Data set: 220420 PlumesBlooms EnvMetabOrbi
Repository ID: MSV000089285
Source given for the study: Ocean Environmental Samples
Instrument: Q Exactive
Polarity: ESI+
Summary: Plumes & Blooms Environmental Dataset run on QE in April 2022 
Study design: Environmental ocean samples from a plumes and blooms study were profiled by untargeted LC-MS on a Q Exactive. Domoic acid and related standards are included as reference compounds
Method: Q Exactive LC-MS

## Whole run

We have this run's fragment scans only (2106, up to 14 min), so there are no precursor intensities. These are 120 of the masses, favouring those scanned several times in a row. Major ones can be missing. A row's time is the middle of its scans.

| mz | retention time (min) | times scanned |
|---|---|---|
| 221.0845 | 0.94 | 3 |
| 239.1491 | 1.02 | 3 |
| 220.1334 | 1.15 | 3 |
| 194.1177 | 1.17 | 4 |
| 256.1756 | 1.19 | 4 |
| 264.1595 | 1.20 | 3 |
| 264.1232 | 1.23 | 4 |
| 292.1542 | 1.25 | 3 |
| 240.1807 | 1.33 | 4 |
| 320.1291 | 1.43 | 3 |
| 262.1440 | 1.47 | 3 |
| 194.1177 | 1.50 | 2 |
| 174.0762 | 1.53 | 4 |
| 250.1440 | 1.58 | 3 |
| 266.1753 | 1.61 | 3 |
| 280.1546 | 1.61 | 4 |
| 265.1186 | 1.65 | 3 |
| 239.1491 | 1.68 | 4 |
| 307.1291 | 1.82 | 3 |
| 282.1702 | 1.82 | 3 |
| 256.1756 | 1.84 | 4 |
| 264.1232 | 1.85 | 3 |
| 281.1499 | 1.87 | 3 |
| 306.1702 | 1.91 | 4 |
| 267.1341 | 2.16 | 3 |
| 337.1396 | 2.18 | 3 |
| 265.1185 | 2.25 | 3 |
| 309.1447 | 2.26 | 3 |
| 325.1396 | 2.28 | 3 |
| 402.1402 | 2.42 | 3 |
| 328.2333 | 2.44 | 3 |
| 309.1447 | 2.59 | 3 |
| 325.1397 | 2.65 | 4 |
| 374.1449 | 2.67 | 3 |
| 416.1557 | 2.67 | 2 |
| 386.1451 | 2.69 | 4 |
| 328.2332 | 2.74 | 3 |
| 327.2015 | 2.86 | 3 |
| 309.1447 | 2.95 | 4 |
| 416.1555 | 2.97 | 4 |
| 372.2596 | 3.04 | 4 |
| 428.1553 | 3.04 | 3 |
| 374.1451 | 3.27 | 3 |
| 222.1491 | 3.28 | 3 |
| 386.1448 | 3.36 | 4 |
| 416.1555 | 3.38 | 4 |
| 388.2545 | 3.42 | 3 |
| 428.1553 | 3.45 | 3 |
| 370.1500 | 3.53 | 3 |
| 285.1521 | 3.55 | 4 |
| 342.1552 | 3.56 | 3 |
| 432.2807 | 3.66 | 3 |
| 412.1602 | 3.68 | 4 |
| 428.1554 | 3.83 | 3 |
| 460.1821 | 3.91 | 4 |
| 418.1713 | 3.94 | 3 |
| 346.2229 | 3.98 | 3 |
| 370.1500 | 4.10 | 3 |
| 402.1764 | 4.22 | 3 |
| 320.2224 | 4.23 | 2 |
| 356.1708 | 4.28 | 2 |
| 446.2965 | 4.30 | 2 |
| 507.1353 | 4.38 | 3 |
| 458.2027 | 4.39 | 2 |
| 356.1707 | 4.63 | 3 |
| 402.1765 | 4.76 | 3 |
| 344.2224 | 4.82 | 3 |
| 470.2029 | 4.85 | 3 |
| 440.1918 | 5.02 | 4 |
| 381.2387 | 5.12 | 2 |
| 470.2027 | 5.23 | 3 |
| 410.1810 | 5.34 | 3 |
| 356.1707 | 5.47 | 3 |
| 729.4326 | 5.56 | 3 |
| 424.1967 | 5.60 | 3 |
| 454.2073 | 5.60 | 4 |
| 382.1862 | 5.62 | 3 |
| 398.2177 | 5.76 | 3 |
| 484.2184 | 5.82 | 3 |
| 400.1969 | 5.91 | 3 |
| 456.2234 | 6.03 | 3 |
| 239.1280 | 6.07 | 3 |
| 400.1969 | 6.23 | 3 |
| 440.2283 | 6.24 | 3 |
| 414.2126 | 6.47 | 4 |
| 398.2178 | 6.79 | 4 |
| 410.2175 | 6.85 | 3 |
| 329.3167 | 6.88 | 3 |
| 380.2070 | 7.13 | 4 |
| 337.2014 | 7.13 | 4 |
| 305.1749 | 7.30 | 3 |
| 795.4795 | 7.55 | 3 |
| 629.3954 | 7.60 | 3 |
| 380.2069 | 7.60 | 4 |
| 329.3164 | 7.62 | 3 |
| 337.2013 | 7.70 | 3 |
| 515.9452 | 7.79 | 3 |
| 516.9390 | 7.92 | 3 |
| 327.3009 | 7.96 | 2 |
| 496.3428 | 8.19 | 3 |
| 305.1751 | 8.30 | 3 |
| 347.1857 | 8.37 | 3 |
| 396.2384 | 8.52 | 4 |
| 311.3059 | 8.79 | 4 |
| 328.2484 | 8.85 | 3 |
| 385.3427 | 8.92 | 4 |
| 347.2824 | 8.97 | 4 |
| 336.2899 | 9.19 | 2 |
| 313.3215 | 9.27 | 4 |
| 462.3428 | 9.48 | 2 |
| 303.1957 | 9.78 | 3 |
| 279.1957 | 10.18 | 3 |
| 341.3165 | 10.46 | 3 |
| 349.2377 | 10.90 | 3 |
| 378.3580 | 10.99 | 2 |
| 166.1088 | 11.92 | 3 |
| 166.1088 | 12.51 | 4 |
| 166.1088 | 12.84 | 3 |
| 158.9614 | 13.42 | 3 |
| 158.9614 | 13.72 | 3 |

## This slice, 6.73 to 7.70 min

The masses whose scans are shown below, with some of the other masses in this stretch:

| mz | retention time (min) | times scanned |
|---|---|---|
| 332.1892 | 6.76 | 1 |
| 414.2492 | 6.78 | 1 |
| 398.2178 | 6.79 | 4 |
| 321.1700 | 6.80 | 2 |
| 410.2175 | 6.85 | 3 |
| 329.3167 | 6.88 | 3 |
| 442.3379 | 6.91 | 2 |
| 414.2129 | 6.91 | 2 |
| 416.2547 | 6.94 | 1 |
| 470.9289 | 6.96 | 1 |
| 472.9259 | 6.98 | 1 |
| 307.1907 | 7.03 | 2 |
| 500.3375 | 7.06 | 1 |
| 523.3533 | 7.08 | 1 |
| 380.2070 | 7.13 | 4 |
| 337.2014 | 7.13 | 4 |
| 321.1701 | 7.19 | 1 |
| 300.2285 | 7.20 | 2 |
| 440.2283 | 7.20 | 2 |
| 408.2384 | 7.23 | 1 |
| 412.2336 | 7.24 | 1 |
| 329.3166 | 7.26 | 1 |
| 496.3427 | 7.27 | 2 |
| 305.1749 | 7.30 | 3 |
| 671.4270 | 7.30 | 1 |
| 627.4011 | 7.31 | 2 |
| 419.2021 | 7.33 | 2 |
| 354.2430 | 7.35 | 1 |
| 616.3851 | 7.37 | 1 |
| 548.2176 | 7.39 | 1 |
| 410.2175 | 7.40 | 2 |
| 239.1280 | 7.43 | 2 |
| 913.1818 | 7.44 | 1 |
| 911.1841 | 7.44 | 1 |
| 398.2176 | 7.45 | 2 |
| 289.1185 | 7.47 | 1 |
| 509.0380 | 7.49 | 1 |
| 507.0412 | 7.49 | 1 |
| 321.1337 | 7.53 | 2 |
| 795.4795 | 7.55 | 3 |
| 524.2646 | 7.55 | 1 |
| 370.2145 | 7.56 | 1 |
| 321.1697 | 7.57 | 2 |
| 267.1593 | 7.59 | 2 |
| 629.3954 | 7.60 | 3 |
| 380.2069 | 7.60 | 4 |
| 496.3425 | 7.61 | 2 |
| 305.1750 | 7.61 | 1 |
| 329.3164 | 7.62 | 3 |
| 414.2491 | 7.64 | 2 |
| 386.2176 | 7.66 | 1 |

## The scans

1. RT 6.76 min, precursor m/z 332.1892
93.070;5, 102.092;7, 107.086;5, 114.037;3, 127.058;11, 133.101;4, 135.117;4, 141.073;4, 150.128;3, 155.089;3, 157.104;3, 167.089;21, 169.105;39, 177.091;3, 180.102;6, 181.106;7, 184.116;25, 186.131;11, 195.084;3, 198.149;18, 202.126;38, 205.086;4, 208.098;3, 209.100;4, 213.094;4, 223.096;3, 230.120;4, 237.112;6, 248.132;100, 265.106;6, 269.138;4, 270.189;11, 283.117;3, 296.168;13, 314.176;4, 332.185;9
Ion C16H30NO4S+, likely [M+H]+ of C16H29NO4S; structure open. (p = 0.89)

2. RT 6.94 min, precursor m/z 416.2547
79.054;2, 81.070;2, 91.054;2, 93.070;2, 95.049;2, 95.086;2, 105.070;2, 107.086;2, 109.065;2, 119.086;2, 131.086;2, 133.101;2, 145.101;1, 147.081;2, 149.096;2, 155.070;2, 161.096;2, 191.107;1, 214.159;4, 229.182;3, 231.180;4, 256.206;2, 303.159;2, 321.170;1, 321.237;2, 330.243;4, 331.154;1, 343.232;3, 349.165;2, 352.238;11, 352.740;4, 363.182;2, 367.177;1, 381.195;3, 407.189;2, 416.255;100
Precursor loses CH2O2 + H2O to 352.238. By mass alone: 155.070 C8H11O3+, 119.086 C9H11+, 105.070 C8H9+, 93.070 C7H9+, 91.054 C7H7+. Formula candidates: C23H34N3O4+, score 0.20. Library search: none.

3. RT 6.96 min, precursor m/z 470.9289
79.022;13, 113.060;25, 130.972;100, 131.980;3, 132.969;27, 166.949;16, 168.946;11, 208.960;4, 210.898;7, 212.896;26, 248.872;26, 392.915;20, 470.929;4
Likely inorganic or metal-containing ion. (p = 0.80)

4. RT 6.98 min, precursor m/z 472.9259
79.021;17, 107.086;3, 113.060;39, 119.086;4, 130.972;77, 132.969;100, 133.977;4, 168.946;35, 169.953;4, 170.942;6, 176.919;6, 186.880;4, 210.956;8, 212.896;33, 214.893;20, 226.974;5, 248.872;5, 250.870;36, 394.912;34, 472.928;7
Likely inorganic or metal-containing ion. (p = 0.80)

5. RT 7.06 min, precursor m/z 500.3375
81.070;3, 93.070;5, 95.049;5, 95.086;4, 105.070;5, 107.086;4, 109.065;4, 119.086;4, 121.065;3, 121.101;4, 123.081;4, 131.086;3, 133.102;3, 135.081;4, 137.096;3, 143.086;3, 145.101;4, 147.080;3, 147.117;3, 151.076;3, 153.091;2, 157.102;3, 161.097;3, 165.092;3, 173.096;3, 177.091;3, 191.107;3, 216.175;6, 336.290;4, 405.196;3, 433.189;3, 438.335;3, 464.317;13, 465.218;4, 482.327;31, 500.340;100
The ion is C30H46NO5+. (p = 1.00)

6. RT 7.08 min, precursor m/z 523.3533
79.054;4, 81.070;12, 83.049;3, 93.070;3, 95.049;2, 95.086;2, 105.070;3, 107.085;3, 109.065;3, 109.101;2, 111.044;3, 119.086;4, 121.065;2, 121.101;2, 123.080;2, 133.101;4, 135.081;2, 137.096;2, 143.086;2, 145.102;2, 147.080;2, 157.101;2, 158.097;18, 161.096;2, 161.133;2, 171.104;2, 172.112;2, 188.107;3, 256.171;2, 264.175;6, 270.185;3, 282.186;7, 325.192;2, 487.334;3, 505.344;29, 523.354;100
The ion is C32H47N2O4+. (p = 0.93)

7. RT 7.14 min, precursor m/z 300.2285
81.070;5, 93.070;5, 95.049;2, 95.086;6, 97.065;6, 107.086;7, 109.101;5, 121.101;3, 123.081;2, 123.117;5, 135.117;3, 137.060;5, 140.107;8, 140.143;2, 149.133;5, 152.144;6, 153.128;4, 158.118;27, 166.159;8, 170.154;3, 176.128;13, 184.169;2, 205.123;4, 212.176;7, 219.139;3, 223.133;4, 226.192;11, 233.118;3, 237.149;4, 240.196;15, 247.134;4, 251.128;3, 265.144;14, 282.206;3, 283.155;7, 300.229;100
By mass alone: 166.159 C11H20N+, 158.118 C8H16NO2+, 140.107 C8H14NO+, 107.086 C8H11+, 97.065 C6H9O+. No formula scored well. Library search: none.

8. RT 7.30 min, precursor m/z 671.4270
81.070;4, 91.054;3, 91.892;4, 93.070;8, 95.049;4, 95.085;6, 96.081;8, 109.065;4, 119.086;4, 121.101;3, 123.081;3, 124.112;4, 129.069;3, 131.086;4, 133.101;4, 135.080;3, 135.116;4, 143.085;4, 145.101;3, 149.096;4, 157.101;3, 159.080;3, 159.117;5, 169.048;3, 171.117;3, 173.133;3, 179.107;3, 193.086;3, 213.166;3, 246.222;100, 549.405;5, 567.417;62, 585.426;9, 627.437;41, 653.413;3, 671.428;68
Precursor loses CO2 to 627.437. By mass alone: 96.081 C6H10N+, 95.085 C7H11+, 93.070 C7H9+. Formula candidates: C38H59N2O8+, score 0.58. The first would be C38H58N2O8 as [M+H]+. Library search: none.

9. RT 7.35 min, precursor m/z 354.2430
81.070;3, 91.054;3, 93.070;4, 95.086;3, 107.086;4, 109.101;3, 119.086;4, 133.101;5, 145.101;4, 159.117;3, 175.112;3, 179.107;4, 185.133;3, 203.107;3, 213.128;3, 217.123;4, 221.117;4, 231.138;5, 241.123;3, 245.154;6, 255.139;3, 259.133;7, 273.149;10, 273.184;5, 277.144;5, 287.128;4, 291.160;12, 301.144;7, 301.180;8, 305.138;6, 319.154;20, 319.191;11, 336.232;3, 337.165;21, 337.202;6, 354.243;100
Precursor loses H2O to 336.232. By mass alone: 145.101 C11H13+, 133.101 C10H13+, 119.086 C9H11+, 107.086 C8H11+, 93.070 C7H9+. No formula scored well. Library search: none.

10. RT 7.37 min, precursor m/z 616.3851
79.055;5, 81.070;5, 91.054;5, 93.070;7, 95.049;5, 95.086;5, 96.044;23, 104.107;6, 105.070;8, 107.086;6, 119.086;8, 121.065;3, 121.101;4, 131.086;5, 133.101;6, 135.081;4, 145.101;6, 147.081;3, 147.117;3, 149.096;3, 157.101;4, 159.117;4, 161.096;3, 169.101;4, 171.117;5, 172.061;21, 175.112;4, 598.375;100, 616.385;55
The ion is C35H54NO8+. (p = 0.98)

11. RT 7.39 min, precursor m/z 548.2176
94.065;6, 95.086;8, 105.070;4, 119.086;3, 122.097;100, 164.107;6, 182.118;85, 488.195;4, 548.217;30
By mass alone: 164.107 C10H14NO+, 122.097 C8H12N+, 95.086 C7H11+, 94.065 C6H8N+. Formula candidates: C20H38NO16+, score 0.31. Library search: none.

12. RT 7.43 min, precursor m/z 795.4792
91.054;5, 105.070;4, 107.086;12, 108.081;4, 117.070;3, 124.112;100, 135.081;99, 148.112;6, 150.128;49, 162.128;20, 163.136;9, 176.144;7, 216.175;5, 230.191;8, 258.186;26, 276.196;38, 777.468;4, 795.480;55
By mass alone: 162.128 C11H16N+, 150.128 C10H16N+, 135.081 C9H11O+, 124.112 C8H14N+, 107.086 C8H11+. No formula scored well. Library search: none.

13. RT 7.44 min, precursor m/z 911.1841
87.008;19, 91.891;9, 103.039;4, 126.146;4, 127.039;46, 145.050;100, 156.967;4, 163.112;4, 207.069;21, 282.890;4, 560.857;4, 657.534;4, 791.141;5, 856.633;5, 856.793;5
By mass alone: 145.050 C6H9O4+, 127.039 C6H7O3+, 87.008 C3H3O3+. No formula scored well. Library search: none.

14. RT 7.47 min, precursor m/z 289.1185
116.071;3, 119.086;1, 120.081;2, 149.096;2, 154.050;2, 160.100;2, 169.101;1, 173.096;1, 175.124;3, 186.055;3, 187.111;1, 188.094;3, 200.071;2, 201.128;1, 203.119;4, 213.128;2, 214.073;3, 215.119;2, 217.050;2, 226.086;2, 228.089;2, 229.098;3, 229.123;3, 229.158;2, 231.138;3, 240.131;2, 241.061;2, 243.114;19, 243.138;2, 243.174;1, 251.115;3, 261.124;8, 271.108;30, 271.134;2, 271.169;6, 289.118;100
Ion C15H17N2O4+, likely [M+H]+ of C15H16N2O4; structure open. (p = 0.97)

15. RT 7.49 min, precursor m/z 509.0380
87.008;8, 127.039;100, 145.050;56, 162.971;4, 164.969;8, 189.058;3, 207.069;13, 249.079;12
By mass alone: 145.050 C6H9O4+, 127.039 C6H7O3+, 87.008 C3H3O3+. No formula scored well. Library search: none.

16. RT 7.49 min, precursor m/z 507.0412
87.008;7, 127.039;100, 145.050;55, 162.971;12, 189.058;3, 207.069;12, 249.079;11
By mass alone: 145.050 C6H9O4+, 127.039 C6H7O3+, 87.008 C3H3O3+. No formula scored well. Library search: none.

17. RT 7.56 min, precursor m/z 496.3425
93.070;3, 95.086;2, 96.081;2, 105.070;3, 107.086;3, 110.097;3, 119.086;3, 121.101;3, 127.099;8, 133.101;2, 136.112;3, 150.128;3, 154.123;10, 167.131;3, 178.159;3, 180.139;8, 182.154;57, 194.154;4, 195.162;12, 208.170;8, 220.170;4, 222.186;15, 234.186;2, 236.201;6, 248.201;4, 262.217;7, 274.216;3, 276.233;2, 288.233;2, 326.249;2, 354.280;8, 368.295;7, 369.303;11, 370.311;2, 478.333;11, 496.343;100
The ion is C31H46NO4+. (p = 0.91)

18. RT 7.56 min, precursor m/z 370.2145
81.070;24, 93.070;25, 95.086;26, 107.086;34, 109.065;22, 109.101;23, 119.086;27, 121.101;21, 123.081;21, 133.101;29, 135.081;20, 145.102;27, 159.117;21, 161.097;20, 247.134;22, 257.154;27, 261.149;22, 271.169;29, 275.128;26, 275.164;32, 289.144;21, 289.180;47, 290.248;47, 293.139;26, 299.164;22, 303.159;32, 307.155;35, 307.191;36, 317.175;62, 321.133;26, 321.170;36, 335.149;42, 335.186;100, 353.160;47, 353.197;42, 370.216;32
Precursor loses HPO3 to 290.248. By mass alone: 145.102 C11H13+, 133.101 C10H13+, 119.086 C9H11+, 107.086 C8H11+, 95.086 C7H11+. No formula scored well. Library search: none.

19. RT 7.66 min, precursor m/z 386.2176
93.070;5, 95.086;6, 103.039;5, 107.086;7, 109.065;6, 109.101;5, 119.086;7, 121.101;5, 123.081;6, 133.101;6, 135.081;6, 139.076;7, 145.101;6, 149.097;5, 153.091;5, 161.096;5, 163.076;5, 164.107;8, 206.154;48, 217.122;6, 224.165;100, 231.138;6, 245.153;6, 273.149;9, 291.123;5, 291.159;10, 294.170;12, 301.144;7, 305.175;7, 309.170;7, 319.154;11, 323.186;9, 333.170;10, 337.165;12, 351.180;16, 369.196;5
The ion is C19H32NO7+. (p = 0.99)

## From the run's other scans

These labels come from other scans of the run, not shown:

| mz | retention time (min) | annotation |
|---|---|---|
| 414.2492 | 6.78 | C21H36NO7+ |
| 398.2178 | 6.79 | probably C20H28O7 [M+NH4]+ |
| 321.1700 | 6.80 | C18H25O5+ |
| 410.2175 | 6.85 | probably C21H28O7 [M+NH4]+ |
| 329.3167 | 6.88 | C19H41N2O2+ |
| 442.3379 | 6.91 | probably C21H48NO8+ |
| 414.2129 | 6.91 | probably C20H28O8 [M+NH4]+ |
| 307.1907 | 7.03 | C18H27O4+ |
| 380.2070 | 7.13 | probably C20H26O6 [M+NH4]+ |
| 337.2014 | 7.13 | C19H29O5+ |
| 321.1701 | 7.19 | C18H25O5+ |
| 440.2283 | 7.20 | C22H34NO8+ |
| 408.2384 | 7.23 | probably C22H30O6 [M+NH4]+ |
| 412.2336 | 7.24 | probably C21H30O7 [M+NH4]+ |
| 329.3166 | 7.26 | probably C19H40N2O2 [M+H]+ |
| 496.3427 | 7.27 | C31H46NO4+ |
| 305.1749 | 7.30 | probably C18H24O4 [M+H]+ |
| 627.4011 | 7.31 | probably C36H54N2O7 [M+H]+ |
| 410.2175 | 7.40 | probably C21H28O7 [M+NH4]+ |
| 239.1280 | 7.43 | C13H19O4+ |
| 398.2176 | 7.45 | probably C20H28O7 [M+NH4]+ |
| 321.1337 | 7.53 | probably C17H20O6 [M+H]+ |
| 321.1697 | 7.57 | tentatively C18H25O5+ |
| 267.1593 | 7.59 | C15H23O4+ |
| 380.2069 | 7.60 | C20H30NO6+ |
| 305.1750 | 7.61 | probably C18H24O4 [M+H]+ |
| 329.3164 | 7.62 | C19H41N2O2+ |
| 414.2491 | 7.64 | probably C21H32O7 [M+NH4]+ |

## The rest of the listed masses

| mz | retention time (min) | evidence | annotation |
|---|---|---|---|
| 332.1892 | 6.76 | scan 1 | probably C16H29NO4S [M+H]+ |
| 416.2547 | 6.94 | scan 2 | no label |
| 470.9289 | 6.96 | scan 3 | probably an inorganic or metal-containing ion |
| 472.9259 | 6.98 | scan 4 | probably an inorganic or metal-containing ion |
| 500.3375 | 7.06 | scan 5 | C30H46NO5+ |
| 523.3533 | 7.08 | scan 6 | C32H47N2O4+ |
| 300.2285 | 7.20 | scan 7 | no label |
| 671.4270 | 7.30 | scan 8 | no label |
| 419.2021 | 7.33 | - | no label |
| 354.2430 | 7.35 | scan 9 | no label |
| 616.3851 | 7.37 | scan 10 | C35H54NO8+ |
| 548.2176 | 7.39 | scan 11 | no label |
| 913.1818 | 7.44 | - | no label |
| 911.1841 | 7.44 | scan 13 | no label |
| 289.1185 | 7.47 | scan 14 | probably C15H16N2O4 [M+H]+ |
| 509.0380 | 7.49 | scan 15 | no label |
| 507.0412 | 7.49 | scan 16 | no label |
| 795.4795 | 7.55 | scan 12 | no label |
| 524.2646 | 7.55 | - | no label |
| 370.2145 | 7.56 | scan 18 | no label |
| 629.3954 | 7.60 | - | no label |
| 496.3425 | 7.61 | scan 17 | C31H46NO4+ |
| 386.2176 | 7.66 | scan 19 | C19H32NO7+ |